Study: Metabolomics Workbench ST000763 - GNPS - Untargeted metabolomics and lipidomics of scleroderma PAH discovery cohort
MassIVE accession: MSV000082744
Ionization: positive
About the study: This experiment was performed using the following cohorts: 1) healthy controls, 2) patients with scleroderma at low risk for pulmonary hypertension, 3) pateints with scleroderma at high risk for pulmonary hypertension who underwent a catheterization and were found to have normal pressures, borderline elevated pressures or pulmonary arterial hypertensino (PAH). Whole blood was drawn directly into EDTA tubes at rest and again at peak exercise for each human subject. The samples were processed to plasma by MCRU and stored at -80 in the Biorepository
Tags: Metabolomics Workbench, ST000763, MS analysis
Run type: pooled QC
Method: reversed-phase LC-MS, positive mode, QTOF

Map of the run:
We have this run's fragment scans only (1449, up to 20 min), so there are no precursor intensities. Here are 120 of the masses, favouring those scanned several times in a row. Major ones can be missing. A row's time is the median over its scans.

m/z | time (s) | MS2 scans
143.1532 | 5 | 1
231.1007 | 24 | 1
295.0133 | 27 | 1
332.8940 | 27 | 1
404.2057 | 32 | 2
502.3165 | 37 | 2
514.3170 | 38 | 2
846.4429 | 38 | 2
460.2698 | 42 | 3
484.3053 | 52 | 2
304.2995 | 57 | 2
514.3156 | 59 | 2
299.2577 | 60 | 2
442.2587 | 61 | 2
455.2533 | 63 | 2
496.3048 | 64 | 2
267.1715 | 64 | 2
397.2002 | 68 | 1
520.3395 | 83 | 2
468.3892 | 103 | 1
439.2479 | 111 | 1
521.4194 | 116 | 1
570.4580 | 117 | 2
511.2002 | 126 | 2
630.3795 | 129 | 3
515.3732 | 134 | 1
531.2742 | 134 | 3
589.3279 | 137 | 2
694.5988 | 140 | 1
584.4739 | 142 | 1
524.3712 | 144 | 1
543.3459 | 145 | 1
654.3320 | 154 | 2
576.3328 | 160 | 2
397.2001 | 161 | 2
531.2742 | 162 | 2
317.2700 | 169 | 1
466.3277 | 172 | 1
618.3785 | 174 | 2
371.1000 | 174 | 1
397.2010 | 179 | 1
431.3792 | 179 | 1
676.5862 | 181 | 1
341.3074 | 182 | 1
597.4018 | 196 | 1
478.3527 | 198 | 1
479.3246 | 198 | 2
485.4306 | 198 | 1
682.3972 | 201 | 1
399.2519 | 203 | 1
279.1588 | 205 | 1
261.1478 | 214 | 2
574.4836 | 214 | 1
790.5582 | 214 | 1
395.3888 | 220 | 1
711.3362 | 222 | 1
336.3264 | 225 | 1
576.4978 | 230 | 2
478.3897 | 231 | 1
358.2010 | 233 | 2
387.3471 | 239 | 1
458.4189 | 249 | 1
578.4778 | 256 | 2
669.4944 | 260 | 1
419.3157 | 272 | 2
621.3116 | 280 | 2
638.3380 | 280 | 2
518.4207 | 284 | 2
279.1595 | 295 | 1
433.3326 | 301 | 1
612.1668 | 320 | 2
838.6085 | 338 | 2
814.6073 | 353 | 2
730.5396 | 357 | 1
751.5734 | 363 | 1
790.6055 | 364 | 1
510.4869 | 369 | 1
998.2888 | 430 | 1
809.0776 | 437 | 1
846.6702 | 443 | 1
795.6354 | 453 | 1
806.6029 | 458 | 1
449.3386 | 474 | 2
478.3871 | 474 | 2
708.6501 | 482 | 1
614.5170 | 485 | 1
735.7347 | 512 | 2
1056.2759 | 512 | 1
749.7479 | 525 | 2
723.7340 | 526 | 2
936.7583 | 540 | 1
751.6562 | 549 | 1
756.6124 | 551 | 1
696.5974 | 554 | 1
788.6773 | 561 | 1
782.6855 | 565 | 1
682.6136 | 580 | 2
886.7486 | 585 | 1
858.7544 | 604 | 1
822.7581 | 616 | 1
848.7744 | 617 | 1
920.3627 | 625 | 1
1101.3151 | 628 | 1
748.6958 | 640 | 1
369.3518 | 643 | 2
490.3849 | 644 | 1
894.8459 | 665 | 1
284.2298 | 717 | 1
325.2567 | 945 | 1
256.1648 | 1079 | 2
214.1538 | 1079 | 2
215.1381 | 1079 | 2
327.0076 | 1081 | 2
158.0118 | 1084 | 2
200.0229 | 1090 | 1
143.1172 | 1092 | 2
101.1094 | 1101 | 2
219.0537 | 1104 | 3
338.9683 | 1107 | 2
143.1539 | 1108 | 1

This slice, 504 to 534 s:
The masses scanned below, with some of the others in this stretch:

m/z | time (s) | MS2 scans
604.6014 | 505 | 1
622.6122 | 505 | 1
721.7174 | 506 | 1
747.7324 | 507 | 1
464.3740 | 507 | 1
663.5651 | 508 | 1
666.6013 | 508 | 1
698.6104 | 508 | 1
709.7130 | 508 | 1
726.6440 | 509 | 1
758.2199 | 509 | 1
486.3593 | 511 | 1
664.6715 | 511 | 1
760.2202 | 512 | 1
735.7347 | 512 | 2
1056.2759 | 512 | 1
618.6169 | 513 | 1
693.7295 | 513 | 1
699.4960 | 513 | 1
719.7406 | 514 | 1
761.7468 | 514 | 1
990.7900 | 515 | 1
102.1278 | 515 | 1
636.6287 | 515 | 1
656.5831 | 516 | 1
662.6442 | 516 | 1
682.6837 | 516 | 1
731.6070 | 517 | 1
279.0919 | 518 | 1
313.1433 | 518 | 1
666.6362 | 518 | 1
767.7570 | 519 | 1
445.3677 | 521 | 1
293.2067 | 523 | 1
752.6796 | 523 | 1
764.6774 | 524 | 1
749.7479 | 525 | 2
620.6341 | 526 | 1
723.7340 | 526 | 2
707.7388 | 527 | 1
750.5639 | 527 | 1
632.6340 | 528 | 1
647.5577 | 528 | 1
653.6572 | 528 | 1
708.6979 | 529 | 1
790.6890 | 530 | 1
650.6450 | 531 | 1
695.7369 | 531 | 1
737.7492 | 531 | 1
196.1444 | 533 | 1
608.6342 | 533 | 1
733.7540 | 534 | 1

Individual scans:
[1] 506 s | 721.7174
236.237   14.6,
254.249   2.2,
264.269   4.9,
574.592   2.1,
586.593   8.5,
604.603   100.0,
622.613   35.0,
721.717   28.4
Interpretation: Ranked ion formulas (unconfirmed): C46H93N2O3+, score 0.26.

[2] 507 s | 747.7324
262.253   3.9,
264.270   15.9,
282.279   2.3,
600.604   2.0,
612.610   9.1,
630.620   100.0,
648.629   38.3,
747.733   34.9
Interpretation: A weak lead: Cer 48:3;O2, C48H91NO3, [M+NH4]+. (p = 0.64).
Fragment ions:
- 747.733 C48H95N2O3+ (precursor)
- 648.629 C42H82NO3+ (loss of C6H13N)
- 630.620 C42H80NO2+
- 264.270 C18H34N+

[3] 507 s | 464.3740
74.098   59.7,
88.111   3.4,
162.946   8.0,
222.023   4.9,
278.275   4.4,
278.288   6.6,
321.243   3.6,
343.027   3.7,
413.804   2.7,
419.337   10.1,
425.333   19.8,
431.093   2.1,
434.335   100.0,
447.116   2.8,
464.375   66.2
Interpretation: Ion formula probably C28H50NO4+. A better scan would help confirm this.

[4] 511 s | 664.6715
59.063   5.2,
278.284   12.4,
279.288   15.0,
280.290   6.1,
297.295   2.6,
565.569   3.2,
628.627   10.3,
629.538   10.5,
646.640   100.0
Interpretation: Ranked ion formulas (unconfirmed): C47H86N+, score 0.18.

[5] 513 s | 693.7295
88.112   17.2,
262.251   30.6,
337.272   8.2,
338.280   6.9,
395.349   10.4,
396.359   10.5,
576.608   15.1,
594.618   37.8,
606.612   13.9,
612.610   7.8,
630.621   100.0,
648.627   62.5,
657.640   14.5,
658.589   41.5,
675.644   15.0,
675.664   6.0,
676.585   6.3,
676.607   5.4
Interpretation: Reads as inorganic or metal-containing ion. (p = 0.80)

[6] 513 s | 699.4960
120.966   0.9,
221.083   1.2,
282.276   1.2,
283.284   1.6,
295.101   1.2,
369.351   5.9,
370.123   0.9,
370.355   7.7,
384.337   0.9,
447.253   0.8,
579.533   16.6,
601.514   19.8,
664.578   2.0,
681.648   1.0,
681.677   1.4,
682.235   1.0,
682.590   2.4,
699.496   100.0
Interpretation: [M+Na]+ of PA 34:0, C37H73O8P. A better scan would help confirm this. (p = 0.90).
Fragment ions:
- 699.496 C37H73NaO8P+ (precursor)
- 601.514 C37H70NaO4+ (loss of H3PO4)
- 579.533 C35H72NaO4+
- 447.253 C22H40O7P+

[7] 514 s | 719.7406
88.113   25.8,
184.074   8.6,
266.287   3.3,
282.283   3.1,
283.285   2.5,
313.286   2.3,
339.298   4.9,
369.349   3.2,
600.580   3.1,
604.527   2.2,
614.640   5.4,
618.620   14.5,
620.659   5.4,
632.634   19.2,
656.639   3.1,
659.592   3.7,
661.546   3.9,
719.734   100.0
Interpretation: Low-mass fragments fit 88.113 C5H14N+. Ranked ion formulas (unconfirmed): C47H95N2O2+, score 0.22.

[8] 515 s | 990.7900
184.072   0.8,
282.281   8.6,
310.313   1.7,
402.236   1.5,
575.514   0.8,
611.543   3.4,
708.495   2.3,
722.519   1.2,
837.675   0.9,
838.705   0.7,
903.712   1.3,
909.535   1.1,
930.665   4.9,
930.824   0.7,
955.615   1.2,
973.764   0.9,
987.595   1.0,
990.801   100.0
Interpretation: C59H109NO8P+; most likely C59H108NO8P as [M+H]+. No structure assigned. (p = 0.71).
Fragment ions:
- 990.801 C59H109NO8P+ (precursor)
- 973.764 C59H106O8P+ (loss of NH3)
- 903.712 C54H98NO7P+•
- 837.675 C50H94O7P+
- 708.495 C40H71NO7P+
- 611.543 C41H71O3+
- 282.281 C18H36NO+

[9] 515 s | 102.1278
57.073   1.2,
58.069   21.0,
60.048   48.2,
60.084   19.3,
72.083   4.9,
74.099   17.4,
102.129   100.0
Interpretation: Ion formula probably C6H16N+.

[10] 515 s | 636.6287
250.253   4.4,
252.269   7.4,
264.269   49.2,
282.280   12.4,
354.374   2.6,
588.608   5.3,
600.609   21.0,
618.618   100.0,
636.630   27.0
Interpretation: ceramide; Cer 18:1;O2/23:0; C41H81NO3; [M+H]+.
Fragment ions:
- 636.630 C41H82NO3+ (precursor)
- 618.618 C41H80NO2+ (loss of H2O)
- 600.609 C41H78NO+ (loss of 2 H2O)
- 588.608 C40H78NO+ (loss of CH4O2)
- 282.280 C18H36NO+
- 264.269 C18H34N+
- 252.269 C17H34N+
- 250.253 C17H32N+

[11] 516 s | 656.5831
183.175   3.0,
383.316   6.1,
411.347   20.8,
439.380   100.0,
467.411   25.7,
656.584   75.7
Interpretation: triacylglycerol; TG 36:0; C39H74O6; [M+NH4]+.
Fragment ions:
- 656.584 C39H78NO6+ (precursor)
- 467.411 C29H55O4+
- 439.380 C27H51O4+
- 411.347 C25H47O4+
- 383.316 C23H43O4+

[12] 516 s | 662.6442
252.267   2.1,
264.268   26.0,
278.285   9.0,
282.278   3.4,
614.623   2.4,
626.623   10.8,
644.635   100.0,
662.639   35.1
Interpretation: Composition C43H84NO3+; not identified further. (p = 1.00). Likely class: Sphingolipids.
Fragment ions:
- 662.639 C43H84NO3+ (precursor)
- 644.635 C43H82NO2+ (loss of H2O)
- 626.623 C43H80NO+ (loss of 2 H2O)
- 278.285 C19H36N+
- 264.268 C18H34N+

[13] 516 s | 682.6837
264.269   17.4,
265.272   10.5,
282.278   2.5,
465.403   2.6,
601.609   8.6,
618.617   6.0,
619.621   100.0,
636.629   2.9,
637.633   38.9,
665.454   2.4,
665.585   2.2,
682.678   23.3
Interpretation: Ranked ion formulas (unconfirmed): C47H88NO+, score 0.33.

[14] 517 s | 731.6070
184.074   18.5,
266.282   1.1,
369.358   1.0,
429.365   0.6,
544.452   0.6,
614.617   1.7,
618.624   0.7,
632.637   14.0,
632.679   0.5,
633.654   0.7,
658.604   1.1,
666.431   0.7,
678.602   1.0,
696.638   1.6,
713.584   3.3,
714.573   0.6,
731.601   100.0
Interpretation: Level 3: SM 36:1;O2 | C41H83N2O6P | [M+H]+.
Fragment ions:
- 731.601 C41H84N2O6P+ (precursor)
- 184.074 C5H15NO4P+

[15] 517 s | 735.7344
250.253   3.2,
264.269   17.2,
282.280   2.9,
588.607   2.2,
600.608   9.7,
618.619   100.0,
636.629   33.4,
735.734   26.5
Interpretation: A weak lead: Cer 47:2;O2, C47H91NO3, [M+NH4]+. (p = 0.69).
Fragment ions:
- 735.734 C47H95N2O3+ (precursor)
- 636.629 C41H82NO3+ (loss of C6H13N)
- 618.619 C41H80NO2+
- 264.269 C18H34N+

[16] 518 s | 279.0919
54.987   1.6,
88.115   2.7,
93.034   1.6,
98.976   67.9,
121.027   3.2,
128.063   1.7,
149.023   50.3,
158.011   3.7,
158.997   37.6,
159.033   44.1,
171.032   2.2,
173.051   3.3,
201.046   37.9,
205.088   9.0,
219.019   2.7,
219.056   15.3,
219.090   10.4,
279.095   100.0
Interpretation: Reads as metal adduct ion. (p = 0.56)

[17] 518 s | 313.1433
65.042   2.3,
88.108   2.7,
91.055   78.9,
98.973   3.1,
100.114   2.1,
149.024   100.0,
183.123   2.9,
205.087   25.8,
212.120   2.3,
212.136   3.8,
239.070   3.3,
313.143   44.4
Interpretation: [M+H]+ of C19H20O4; probably Benzyl butyl phthalate, CCCCOC(=O)c1ccccc1C(=O)OCc1ccccc1 or a near isomer. (p = 0.81). Likely class: Benzene and substituted derivatives.
Fragment ions:
- 313.143 C19H21O4+ (precursor)
- 205.087 C12H13O3+
- 149.024 C8H5O3+
- 91.055 C7H7+
Possible structures for C19H20O4 [M+H]+ (probability):
- Benzyl butyl phthalate, CCCCOC(=O)c1ccccc1C(=O)OCc1ccccc1 45%
- not listed 55%

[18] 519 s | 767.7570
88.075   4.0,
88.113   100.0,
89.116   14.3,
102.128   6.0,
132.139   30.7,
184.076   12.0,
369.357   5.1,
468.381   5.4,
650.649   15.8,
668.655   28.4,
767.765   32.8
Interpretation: Low-mass fragments fit 132.139 C7H18NO+, 102.128 C6H16N+.

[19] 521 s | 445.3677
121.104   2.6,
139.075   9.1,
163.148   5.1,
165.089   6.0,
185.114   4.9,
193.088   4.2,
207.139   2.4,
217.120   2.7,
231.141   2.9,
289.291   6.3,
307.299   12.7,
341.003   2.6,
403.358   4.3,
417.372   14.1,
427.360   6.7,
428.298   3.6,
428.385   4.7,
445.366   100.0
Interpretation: Composition C29H49O3+; not identified further. (p = 0.98).
Fragment ions:
- 445.366 C29H49O3+ (precursor)
- 427.360 C29H47O2+ (loss of H2O)
- 417.372 C28H49O2+ (loss of CO)
- 403.358 C27H47O2+ (loss of C2H2O)
- 307.299 C21H39O+
- 289.291 C21H37+
- 207.139 C13H19O2+
- 163.148 C12H19+
- 139.075 C8H11O2+

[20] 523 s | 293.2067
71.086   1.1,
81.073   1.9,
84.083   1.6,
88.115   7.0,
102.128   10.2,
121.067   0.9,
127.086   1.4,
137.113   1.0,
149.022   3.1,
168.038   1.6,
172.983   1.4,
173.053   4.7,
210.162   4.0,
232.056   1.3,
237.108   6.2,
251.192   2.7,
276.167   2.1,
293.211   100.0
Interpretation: Low-mass fragments fit 102.128 C6H16N+, 71.086 C5H11+.

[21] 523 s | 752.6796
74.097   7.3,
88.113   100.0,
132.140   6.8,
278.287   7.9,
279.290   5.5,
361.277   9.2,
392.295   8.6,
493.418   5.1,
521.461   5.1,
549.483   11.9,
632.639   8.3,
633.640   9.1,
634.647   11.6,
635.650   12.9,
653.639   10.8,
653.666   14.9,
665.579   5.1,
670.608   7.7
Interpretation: Ion formula probably C46H90NO6+. A better scan would help confirm this. (p = 0.79).
Fragment ions:
- 634.647 C42H84NO2+
- 632.639 C42H82NO2+
- 278.287 C19H36N+

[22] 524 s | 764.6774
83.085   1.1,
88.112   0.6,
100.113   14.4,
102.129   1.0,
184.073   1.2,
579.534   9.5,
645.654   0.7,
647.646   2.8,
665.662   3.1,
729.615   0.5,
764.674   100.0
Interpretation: Low-mass fragments fit 102.129 C6H16N+, 100.113 C6H14N+, 83.085 C6H11+.

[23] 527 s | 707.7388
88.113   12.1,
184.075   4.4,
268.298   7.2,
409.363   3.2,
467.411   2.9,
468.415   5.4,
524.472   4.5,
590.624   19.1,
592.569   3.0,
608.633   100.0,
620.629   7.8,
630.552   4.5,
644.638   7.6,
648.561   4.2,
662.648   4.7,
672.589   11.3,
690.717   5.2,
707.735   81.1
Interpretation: Ranked ion formulas (unconfirmed): C46H95N2O2+, score 0.29.

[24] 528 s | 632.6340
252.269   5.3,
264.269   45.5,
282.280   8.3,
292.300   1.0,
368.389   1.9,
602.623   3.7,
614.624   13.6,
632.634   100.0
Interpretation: Composition C42H82NO2+; not identified further. (p = 1.00). Likely class: Sphingolipids.
Fragment ions:
- 632.634 C42H82NO2+ (precursor)
- 614.624 C42H80NO+ (loss of H2O)
- 602.623 C41H80NO+ (loss of CH2O)
- 368.389 C24H50NO+
- 282.280 C18H36NO+
- 264.269 C18H34N+
- 252.269 C17H34N+

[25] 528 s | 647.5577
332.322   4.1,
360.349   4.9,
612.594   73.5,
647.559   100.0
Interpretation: Ion formula probably C39H76NaO5+.

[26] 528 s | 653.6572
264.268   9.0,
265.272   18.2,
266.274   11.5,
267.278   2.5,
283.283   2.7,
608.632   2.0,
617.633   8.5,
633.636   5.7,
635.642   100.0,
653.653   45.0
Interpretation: Ion formula probably C41H85N2O3+. This ion alone may not settle the call. (p = 0.53).
Fragment ions:
- 653.653 C41H85N2O3+ (precursor)
- 635.642 C41H83N2O2+ (loss of H2O)
- 617.633 C41H81N2O+ (loss of 2 H2O)
- 264.268 C18H34N+

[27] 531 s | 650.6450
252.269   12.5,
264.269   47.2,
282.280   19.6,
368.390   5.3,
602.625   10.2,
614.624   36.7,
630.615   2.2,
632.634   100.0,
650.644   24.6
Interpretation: Fragments are those of a ceramide. Mass fits Cer 18:1;O2/24:0, C42H83NO3, as [M+H]+.
Fragment ions:
- 650.644 C42H84NO3+ (precursor)
- 632.634 C42H82NO2+ (loss of H2O)
- 614.624 C42H80NO+ (loss of 2 H2O)
- 602.625 C41H80NO+ (loss of CH4O2)
- 368.390 C24H50NO+
- 282.280 C18H36NO+
- 264.269 C18H34N+
- 252.269 C17H34N+

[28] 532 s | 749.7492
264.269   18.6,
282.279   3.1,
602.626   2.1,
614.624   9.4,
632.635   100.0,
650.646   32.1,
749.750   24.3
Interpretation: [M+NH4]+ of Cer 48:2;O2, C48H93NO3. (p = 0.91).
Fragment ions:
- 749.750 C48H97N2O3+ (precursor)
- 650.646 C42H84NO3+ (loss of C6H13N)
- 632.635 C42H82NO2+
- 264.269 C18H34N+

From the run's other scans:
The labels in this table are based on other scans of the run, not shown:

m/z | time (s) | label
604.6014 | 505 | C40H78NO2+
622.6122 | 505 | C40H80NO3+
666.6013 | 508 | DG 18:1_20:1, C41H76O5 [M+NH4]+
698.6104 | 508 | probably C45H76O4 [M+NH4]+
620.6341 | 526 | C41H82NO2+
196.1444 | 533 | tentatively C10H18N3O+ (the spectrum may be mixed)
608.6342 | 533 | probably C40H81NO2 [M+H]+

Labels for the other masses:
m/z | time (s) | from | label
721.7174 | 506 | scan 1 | no label
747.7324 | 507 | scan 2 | tentatively Cer 48:3;O2, C48H91NO3 [M+NH4]+
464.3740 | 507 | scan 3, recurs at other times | tentatively C28H50NO4+ (perhaps background, or a peak's tail)
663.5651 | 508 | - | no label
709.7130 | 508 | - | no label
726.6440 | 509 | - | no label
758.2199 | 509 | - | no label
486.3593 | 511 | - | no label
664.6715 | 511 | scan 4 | no label
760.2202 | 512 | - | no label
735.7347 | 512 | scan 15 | tentatively Cer 47:2;O2, C47H91NO3 [M+NH4]+
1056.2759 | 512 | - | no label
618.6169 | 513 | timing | probably [M+H-H2O]+ of the molecule that gives 636.6287 (Cer 18:1;O2/23:0)
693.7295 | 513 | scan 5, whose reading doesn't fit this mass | no label
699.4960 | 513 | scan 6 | likely PA 34:0, C37H73O8P [M+Na]+
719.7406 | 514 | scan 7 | no label
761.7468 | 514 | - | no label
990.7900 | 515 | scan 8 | probably C59H108NO8P [M+H]+
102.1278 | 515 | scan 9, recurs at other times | tentatively C6H16N+ (perhaps background, or a peak's tail)
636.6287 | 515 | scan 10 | Cer 18:1;O2/23:0, C41H81NO3 [M+H]+
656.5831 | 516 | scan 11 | TG 36:0, C39H74O6 [M+NH4]+
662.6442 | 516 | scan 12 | C43H84NO3+
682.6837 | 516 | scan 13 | no label
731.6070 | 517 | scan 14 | SM 36:1;O2, C41H83N2O6P [M+H]+
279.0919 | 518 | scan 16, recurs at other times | probably a metal adduct ion (perhaps background, or a peak's tail)
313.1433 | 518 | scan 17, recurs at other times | likely Benzyl butyl phthalate or an isomer, C19H20O4 [M+H]+, usually a lab contaminant (perhaps background, or a peak's tail)
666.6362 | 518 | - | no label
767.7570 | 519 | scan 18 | no label
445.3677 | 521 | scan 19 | C29H49O3+
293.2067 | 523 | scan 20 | no label
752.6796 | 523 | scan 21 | tentatively C46H90NO6+
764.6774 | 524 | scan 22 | no label
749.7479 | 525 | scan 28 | Cer 48:2;O2, C48H93NO3 [M+NH4]+
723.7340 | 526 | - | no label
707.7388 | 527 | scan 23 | no label
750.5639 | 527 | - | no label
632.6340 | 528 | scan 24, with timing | probably [M+H-H2O]+ of the molecule that gives 650.6450 (Cer 18:1;O2/24:0)
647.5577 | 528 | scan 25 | tentatively C39H76NaO5+
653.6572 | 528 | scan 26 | tentatively C41H85N2O3+
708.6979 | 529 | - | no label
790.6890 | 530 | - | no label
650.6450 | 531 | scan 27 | Cer 18:1;O2/24:0, C42H83NO3 [M+H]+
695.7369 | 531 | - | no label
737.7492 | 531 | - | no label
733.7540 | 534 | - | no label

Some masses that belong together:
- At 515 s, 2 masses probably come from one molecule, Cer 18:1;O2/23:0 (C41H81NO3): 636.6287 [M+H]+ and 618.6169 [M+H-H2O]+.
- At 531 s, 2 masses probably come from one molecule, Cer 18:1;O2/24:0 (C42H83NO3): 650.6450 [M+H]+ and 632.6340 [M+H-H2O]+.